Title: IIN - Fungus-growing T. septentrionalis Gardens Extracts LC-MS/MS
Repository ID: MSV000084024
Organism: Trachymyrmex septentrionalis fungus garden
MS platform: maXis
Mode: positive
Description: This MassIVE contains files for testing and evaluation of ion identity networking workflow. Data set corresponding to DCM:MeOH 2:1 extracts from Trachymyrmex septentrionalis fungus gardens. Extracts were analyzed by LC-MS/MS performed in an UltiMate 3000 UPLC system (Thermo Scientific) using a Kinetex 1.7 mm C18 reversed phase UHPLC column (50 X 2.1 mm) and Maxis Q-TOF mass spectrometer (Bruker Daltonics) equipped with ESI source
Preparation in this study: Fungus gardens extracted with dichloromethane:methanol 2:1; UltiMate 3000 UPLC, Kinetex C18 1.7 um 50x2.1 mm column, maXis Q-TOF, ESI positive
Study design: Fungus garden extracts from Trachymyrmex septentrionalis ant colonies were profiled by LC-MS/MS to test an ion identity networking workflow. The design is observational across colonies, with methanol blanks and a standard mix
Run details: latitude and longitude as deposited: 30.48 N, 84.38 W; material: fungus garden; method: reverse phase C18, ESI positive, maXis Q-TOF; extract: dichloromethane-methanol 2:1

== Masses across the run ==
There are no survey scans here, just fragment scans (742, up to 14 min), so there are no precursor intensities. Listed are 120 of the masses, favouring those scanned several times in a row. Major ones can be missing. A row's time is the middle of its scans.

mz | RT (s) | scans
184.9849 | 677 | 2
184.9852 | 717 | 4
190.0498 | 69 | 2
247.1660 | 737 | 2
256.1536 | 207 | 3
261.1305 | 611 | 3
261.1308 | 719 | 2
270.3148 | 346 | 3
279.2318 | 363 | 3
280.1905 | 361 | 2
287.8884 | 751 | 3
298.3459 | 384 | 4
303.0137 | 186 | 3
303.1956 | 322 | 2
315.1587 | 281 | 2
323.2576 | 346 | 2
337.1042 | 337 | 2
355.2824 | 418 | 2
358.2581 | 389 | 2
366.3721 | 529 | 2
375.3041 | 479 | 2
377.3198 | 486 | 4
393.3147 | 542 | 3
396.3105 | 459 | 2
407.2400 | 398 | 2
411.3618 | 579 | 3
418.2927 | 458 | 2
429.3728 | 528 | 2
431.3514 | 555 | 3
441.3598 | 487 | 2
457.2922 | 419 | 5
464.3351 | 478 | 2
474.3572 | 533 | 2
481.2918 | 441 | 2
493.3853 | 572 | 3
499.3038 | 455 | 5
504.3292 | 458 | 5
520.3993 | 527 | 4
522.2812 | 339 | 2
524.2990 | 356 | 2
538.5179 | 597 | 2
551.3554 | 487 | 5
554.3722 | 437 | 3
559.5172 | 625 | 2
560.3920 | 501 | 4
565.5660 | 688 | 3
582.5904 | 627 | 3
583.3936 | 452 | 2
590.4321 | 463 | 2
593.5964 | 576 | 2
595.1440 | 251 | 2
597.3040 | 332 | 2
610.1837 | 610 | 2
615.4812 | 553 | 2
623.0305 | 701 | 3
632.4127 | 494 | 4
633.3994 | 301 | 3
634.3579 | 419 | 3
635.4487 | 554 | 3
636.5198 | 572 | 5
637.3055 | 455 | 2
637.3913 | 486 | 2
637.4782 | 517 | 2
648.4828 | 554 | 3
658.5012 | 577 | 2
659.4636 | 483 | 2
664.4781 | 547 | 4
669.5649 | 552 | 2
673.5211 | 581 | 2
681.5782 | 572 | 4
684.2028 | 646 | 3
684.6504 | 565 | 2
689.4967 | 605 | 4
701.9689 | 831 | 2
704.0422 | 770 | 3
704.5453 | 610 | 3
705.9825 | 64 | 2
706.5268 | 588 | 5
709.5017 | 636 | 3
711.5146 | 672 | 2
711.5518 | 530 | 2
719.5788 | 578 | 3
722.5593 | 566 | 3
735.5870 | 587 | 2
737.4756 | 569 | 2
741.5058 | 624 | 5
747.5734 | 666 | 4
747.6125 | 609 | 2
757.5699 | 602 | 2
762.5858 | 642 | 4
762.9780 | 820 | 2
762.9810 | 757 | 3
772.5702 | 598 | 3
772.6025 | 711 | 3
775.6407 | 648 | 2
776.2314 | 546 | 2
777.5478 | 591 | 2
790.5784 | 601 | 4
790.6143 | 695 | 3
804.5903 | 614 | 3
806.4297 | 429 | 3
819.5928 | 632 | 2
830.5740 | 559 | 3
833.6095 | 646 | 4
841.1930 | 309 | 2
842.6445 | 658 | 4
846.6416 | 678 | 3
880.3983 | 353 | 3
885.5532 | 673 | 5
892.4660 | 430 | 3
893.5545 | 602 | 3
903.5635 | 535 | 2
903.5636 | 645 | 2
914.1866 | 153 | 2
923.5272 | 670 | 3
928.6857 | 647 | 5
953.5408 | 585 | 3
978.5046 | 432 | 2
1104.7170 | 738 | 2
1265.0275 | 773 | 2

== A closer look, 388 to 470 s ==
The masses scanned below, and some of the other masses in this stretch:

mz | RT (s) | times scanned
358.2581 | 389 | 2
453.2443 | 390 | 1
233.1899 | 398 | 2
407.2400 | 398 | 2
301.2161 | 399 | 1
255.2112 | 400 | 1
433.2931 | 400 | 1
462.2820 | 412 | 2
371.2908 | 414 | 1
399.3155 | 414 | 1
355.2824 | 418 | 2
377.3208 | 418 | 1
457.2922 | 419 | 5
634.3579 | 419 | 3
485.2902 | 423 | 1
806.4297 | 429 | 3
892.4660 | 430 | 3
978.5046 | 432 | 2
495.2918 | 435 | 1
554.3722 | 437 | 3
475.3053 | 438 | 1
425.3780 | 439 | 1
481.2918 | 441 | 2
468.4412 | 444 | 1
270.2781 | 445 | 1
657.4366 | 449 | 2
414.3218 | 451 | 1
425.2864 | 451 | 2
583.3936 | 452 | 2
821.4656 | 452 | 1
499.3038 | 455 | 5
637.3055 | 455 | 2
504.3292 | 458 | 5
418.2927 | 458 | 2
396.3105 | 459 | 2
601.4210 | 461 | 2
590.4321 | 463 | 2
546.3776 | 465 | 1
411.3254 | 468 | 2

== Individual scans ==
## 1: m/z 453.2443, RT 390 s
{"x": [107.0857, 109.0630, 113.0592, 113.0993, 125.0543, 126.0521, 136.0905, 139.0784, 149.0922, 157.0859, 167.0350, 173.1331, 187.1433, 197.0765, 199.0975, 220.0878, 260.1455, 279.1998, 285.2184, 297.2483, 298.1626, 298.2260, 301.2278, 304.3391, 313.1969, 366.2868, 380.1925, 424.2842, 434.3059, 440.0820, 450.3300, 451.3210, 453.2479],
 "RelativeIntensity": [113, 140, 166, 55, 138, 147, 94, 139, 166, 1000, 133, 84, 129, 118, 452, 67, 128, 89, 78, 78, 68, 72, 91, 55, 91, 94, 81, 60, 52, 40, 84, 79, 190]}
Fragments with one fitting formula: 173.1331 C13H17+, 107.0857 C8H11+.

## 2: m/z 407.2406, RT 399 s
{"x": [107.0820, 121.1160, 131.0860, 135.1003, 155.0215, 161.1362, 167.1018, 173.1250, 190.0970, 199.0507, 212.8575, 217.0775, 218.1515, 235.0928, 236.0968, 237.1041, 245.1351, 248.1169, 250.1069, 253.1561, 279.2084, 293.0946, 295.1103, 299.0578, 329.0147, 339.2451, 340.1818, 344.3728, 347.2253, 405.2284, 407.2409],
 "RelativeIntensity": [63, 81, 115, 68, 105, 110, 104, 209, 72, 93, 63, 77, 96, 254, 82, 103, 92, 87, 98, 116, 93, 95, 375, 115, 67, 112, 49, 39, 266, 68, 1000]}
Fragments with one fitting formula: 135.1003 C6H15O3+, 131.0860 C10H11+.

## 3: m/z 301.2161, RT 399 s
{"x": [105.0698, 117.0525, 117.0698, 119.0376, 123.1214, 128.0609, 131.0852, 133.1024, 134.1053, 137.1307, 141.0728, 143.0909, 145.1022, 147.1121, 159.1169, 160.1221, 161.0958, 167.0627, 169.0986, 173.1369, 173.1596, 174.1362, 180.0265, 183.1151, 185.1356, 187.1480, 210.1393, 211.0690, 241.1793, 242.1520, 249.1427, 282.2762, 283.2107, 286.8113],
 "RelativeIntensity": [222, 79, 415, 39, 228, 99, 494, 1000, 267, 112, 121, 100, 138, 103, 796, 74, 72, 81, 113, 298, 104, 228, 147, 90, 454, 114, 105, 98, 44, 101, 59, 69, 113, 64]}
Composition C20H29O2+; not identified further. (p = 1.00).
Peak formulas, by exact mass: 105.0698 C8H9+ (C12H20O2 lost); 117.0698 C9H9+ (C11H20O2 lost); 131.0852 C10H11+ (C10H18O2 lost); 133.1024 C10H13+ (C10H16O2 lost); 145.1022 C11H13+ (C9H16O2 lost); 159.1169 C12H15+ (C8H14O2 lost); 161.0958 C11H13O+ (C9H16O lost); 187.1480 C14H19+ (C6H10O2 lost)

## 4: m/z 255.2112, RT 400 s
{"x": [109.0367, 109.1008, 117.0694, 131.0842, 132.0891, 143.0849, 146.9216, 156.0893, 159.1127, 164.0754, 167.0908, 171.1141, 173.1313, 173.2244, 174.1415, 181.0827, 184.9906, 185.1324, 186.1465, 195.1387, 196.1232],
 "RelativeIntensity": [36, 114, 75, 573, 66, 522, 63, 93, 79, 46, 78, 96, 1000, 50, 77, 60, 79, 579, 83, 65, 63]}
Composition C19H27+; not identified further. (p = 0.99).
Ranked candidates: 18-Norabieta-8,11,13-trien-4-ol, CC(C)c1ccc2c(c1)CCC1C(C)(O)CCCC21C as [M+H-H2O]+ 0.16; CC1=CCCC2(C)c3ccc(C(C)C)cc3CCC12 as [M+H]+ (in silico) 0.06; CC1=CCC2(C)c3ccc(C(C)C)cc3CCC2C1 as [M+H]+ 0.04; something else 0.74
Peak formulas, by exact mass: 109.1008 C8H13+ (C11H14 lost); 117.0694 C9H9+ (C10H18 lost); 131.0842 C10H11+ (C9H16 lost); 143.0849 C11H11+ (C8H16 lost); 173.1313 C13H17+ (C6H10 lost); 185.1324 C14H17+ (C5H10 lost)

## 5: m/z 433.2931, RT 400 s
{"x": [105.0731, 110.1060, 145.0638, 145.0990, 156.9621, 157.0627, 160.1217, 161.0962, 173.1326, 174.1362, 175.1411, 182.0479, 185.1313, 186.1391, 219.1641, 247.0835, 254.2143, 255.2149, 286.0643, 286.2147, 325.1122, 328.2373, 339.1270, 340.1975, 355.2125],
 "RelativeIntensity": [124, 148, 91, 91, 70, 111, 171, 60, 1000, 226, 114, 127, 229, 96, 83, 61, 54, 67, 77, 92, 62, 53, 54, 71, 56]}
Ion formula probably C26H41O5+. (p = 0.60).
Peak formulas, by exact mass: 145.0638 C10H9O+; 161.0962 C11H13O+; 173.1326 C13H17+; 185.1313 C14H17+

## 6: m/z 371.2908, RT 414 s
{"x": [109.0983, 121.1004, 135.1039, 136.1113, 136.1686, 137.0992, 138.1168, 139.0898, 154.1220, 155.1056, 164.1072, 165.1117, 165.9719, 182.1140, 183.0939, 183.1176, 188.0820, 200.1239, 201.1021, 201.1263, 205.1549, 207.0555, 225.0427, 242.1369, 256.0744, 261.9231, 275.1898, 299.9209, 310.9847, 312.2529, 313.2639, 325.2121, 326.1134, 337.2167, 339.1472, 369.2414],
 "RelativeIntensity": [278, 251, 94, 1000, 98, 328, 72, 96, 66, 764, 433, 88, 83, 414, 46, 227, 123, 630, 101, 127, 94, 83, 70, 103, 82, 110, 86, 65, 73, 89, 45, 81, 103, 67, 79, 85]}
C20H39N2O4+; most likely C20H35NO4 as [M+NH4]+. No structure assigned. (p = 0.93).
Peak formulas, by exact mass: 121.1004 C9H13+; 136.1113 C9H14N+; 154.1220 C9H16NO+; 155.1056 C9H15O2+; 164.1072 C10H14NO+; 183.1176 C14H15+; 205.1549 C9H21N2O3+ (C11H18O lost); 242.1369 C12H20NO4+ (C8H19N lost); 312.2529 C18H34NO3+ (C2H5NO lost)

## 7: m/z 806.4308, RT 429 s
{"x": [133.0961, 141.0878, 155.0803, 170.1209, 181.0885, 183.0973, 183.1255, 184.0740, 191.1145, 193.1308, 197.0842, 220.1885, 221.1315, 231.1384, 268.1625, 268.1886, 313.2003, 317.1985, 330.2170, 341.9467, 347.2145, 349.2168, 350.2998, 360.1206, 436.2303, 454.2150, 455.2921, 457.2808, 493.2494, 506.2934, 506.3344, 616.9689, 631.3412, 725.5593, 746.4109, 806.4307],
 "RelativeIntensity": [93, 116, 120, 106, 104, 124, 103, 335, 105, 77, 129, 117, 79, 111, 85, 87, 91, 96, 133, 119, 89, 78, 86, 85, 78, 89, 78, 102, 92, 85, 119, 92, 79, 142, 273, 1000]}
Neutral losses: C2H4O2 to 746.4109. Fragments with one fitting formula: 133.0961 C5H13N2O2+.

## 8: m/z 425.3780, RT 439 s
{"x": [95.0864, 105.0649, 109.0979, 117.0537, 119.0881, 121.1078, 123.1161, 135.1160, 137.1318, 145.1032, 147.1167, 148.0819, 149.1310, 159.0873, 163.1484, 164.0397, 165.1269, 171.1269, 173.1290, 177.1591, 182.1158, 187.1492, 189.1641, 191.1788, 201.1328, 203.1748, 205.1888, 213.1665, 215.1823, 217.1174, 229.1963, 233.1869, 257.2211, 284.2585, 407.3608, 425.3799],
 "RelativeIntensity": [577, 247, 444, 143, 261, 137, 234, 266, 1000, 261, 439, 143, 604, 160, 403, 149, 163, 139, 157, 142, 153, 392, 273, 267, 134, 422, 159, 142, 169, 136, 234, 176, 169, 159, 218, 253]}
Composition C30H49O+; not identified further. Much of the strong signal is not assigned to this ion.

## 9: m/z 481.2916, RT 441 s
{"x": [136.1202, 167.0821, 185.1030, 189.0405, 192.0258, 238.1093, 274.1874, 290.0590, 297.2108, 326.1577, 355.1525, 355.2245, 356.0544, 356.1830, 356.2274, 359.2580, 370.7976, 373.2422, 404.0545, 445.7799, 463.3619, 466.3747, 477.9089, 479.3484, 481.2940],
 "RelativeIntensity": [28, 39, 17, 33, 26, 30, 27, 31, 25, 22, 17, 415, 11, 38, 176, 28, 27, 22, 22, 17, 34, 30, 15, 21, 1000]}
C28H42NaO5+; most likely C28H42O5 as [M+Na]+. No structure assigned. A better scan would help confirm this. (p = 0.78).
Ranked candidates for C28H42O5 [M+Na]+: Chaxine B, CC(C)C(C)C=CC(C)C1CCC2C(=CC(=O)OC3(C)CCC(O)CC3=O)C(=O)CCC21C 0.30; CC(C)C(C)C=CC(C)C1CCC2C(=CC(=O)OC3CCC(C)(O)C(=O)C3)C(=O)CCC21C 0.03; something else 0.67
Peak formulas, by exact mass: 355.1525 C19H24NaO5+ (C9H18 lost); 481.2940 precursor

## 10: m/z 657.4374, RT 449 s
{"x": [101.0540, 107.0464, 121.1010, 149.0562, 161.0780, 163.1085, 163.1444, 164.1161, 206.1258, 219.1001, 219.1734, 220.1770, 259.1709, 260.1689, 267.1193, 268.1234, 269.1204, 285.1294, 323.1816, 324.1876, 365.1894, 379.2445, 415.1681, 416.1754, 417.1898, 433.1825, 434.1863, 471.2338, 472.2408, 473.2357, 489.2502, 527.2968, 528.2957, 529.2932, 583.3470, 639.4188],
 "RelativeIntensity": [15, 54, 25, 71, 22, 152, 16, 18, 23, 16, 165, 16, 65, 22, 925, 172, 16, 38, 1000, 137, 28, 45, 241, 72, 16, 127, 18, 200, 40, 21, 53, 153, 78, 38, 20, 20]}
[M+H]+ of C39H60O8; best candidate, uncertain: CC(C)(C)c1cc(CCC(=O)OCC(CO)(CO)COC(=O)CCc2cc(C(C)(C)C)c(O)c(C(C)(C)C)c2)cc(C(C)(C)C)c1O. (p = 0.64). Class: Benzene and substituted derivatives.
Ranked candidates for C39H60O8 [M+H]+: CC(C)(C)c1cc(CCC(=O)OCC(CO)(CO)COC(=O)CCc2cc(C(C)(C)C)c(O)c(C(C)(C)C)c2)cc(C(C)(C)C)c1O 0.64; CC(C)(C)c1cc(CCC(=O)OCC(C)(COC(=O)CCc2cc(C(C)(C)C)c(O)c(C(C)(C)C)c2)C(O)O)cc(C(C)(C)C)c1O 0.07; something else 0.29
Peak formulas, by exact mass: 219.1734 C15H23O+; 259.1709 C17H23O2+; 323.1816 C25H23+; 379.2445 C22H35O5+; 433.1825 C23H29O8+; 471.2338 C27H35O7+ (C12H26O lost); 489.2502 C27H37O8+ (C12H24 lost); 527.2968 C31H43O7+ (C8H18O lost)

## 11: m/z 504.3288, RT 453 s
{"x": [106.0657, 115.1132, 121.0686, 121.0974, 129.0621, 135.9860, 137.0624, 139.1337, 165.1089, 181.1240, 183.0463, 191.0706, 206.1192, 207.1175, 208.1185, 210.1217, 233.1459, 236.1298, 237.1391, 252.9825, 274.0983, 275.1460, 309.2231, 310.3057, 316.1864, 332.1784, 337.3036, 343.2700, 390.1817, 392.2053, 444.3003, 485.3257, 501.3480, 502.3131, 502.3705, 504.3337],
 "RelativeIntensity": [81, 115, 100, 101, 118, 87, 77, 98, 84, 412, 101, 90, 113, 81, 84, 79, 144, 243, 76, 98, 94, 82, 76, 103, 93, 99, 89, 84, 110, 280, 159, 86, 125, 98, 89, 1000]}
Composition C27H47NNaO6+; not identified further. A better scan would help confirm this.

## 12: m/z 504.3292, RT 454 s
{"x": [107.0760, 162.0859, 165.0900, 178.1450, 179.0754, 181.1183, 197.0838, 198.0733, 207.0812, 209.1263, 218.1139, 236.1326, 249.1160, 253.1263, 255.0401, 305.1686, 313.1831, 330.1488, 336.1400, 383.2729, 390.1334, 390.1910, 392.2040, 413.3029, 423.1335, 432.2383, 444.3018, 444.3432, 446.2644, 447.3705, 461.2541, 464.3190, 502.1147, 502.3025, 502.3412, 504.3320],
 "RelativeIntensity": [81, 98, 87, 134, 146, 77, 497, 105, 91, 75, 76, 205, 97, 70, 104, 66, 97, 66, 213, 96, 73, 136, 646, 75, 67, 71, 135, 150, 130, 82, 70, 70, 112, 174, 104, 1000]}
C27H47NNaO6+; most likely C27H47NO6 as [M+Na]+. No structure assigned. A better scan would help confirm this. (p = 0.88).
Peak formulas, by exact mass: 165.0900 C10H13O2+; 178.1450 C8H20NO3+; 181.1183 C9H18NaO2+; 198.0733 C7H13NNaO4+; 207.0812 C15H11O+; 218.1139 C11H17NNaO2+; 336.1400 C15H23NNaO6+ (C12H24 lost); 390.1910 C19H29NNaO6+ (C8H18 lost); 392.2040 C19H31NNaO6+ (C8H16 lost); 432.2383 C22H35NNaO6+ (C5H12 lost); 504.3320 precursor

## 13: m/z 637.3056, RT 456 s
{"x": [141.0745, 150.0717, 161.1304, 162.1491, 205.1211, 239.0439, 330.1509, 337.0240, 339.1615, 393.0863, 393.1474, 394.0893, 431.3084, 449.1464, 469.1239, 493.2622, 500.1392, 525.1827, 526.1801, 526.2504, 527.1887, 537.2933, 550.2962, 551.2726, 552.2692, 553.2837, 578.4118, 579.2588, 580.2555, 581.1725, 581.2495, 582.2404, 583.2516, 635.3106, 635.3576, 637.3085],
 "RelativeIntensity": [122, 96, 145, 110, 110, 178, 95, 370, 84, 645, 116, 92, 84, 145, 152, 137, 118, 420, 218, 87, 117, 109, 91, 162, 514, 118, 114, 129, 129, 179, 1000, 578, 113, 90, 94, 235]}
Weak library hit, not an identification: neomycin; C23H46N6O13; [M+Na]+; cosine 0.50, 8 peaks. Fragments with one fitting formula: 162.1491 C8H20NO2+.

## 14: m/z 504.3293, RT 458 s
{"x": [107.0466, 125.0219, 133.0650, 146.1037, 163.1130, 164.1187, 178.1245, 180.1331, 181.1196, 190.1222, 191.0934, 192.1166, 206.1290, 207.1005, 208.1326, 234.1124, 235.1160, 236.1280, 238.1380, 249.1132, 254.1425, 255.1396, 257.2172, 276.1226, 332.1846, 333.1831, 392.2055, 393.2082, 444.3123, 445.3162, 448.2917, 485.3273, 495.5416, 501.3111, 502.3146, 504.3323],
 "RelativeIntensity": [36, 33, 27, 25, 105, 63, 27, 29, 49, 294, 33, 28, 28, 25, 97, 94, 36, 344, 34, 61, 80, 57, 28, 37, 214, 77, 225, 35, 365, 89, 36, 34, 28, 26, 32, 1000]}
Ion formula probably C27H47NNaO6+. (p = 0.61).
Peak formulas, by exact mass: 107.0466 C5H8NaO+; 133.0650 C9H9O+; 163.1130 C11H15O+; 181.1196 C9H18NaO2+; 190.1222 C12H16NO+; 208.1326 C12H18NO2+; 234.1124 C13H16NO3+; 236.1280 C13H18NO3+; 249.1132 C14H17O4+; 255.1396 C17H19O2+; 332.1846 C17H27NNaO4+ (C10H20O2 lost); 392.2055 C19H31NNaO6+ (C8H16 lost); 444.3123 C27H42NO4+; 504.3323 precursor

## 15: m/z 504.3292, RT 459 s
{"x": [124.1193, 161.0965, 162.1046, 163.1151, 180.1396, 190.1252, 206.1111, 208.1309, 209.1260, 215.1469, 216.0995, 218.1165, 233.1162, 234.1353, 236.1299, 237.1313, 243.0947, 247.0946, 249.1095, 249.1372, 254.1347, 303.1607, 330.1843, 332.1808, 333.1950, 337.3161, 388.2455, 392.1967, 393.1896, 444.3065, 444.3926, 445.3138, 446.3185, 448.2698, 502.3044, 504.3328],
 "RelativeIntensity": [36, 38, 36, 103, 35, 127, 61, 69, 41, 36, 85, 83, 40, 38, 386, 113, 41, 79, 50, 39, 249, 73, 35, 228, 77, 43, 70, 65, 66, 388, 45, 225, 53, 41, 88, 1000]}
Ion formula probably C27H47NNaO6+. (p = 0.61).
Peak formulas, by exact mass: 161.0965 C11H13O+; 180.1396 C11H18NO+; 208.1309 C10H19NNaO2+; 216.0995 C11H15NNaO2+; 234.1353 C10H20NO5+; 236.1299 C13H18NO3+; 249.1095 C12H18NaO4+; 254.1347 C11H21NNaO4+; 332.1808 C17H27NNaO4+ (C10H20O2 lost); 388.2455 C21H35NNaO4+ (C6H12O2 lost); 444.3065 C25H43NNaO4+ (C2H4O2 lost); 448.2698 C23H39NNaO6+ (C4H8 lost); 504.3328 precursor

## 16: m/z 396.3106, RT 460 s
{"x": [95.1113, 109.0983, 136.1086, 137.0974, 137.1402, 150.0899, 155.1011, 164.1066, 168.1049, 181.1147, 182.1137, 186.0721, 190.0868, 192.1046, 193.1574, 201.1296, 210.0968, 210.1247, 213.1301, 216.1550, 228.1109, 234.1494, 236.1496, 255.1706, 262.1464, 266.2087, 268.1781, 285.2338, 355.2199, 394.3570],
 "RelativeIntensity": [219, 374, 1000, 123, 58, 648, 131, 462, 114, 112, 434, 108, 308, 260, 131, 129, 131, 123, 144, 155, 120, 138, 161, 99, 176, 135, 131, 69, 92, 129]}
Ion formula probably C23H42NO4+. Another ion of the same compound would help confirm this. Much of the strong signal is not assigned to this ion.

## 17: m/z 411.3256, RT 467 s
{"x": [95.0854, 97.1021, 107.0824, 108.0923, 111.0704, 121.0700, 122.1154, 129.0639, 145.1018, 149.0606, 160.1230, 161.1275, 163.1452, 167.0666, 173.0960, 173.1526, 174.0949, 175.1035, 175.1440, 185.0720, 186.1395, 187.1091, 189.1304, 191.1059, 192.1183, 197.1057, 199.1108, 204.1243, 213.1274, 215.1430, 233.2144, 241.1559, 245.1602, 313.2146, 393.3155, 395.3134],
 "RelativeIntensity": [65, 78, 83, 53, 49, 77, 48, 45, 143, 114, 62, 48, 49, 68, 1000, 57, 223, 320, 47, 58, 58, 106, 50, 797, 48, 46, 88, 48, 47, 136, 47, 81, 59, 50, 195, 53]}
Composition C28H43O2+; not identified further. (p = 0.99). Class: Steroids and steroid derivatives.
Peak formulas, by exact mass: 95.0854 C7H11+; 97.1021 C7H13+; 145.1018 C11H13+; 149.0606 C9H9O2+; 173.0960 C12H13O+; 173.1526 C10H21O2+; 191.1059 C12H15O2+; 199.1108 C14H15O+; 213.1274 C15H17O+ (C13H26O lost); 215.1430 C15H19O+ (C13H24O lost); 313.2146 C21H29O2+ (C7H14 lost); 393.3155 C28H41O+ (H2O lost)

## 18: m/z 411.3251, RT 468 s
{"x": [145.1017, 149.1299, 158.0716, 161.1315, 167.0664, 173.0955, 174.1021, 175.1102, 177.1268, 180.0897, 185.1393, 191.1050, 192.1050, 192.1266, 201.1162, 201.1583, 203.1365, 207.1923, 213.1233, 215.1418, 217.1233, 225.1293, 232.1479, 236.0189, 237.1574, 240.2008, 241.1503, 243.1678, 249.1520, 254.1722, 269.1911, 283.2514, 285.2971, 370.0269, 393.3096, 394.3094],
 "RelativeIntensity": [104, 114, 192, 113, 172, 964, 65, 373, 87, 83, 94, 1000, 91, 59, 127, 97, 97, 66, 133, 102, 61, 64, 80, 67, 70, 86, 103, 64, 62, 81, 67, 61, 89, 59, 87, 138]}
Composition C28H43O2+; not identified further. (p = 0.99).
Peak formulas, by exact mass: 145.1017 C11H13+; 161.1315 C12H17+; 173.0955 C12H13O+; 175.1102 C12H15O+; 177.1268 C12H17O+; 191.1050 C12H15O2+; 215.1418 C15H19O+ (C13H24O lost); 217.1233 C14H17O2+ (C14H26 lost); 269.1911 C19H25O+ (C9H18O lost)

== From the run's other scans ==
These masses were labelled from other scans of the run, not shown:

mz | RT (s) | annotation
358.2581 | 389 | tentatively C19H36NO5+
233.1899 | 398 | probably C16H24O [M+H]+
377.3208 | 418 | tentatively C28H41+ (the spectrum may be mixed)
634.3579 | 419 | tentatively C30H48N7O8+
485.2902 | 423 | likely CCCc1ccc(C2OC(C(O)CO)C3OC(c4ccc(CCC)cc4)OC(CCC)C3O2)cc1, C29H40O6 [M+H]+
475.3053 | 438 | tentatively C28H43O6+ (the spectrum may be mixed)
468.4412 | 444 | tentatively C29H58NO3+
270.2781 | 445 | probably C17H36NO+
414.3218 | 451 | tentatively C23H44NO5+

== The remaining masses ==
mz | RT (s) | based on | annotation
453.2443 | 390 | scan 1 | unknown
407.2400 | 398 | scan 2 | unknown
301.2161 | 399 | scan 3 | C20H29O2+
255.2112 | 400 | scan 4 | C19H27+
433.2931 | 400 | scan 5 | tentatively C26H41O5+
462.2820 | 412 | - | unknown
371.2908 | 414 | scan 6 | probably C20H35NO4 [M+NH4]+
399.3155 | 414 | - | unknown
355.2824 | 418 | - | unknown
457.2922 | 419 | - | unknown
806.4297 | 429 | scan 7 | unknown
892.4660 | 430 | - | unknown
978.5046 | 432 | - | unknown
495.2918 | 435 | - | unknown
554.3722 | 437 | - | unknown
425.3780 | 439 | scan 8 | probably C30H49O+ (the spectrum may be mixed)
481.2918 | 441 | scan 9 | probably C28H42O5 [M+Na]+
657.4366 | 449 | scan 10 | tentatively CC(C)(C)c1cc(CCC(=O)OCC(CO)(CO)COC(=O)CCc2cc(C(C)(C)C)c(O)c(C(C)(C)C)c2)cc(C(C)(C)C)c1O, C39H60O8 [M+H]+, usually a lab contaminant
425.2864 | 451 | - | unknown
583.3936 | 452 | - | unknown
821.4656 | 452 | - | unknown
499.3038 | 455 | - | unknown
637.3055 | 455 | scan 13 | unknown
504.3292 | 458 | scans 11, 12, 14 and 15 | probably C27H47NO6 [M+Na]+
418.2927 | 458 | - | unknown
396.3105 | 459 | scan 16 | tentatively C23H42NO4+ (the spectrum may be mixed)
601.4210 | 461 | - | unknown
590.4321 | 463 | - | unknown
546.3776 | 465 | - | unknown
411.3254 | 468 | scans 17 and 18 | C28H43O2+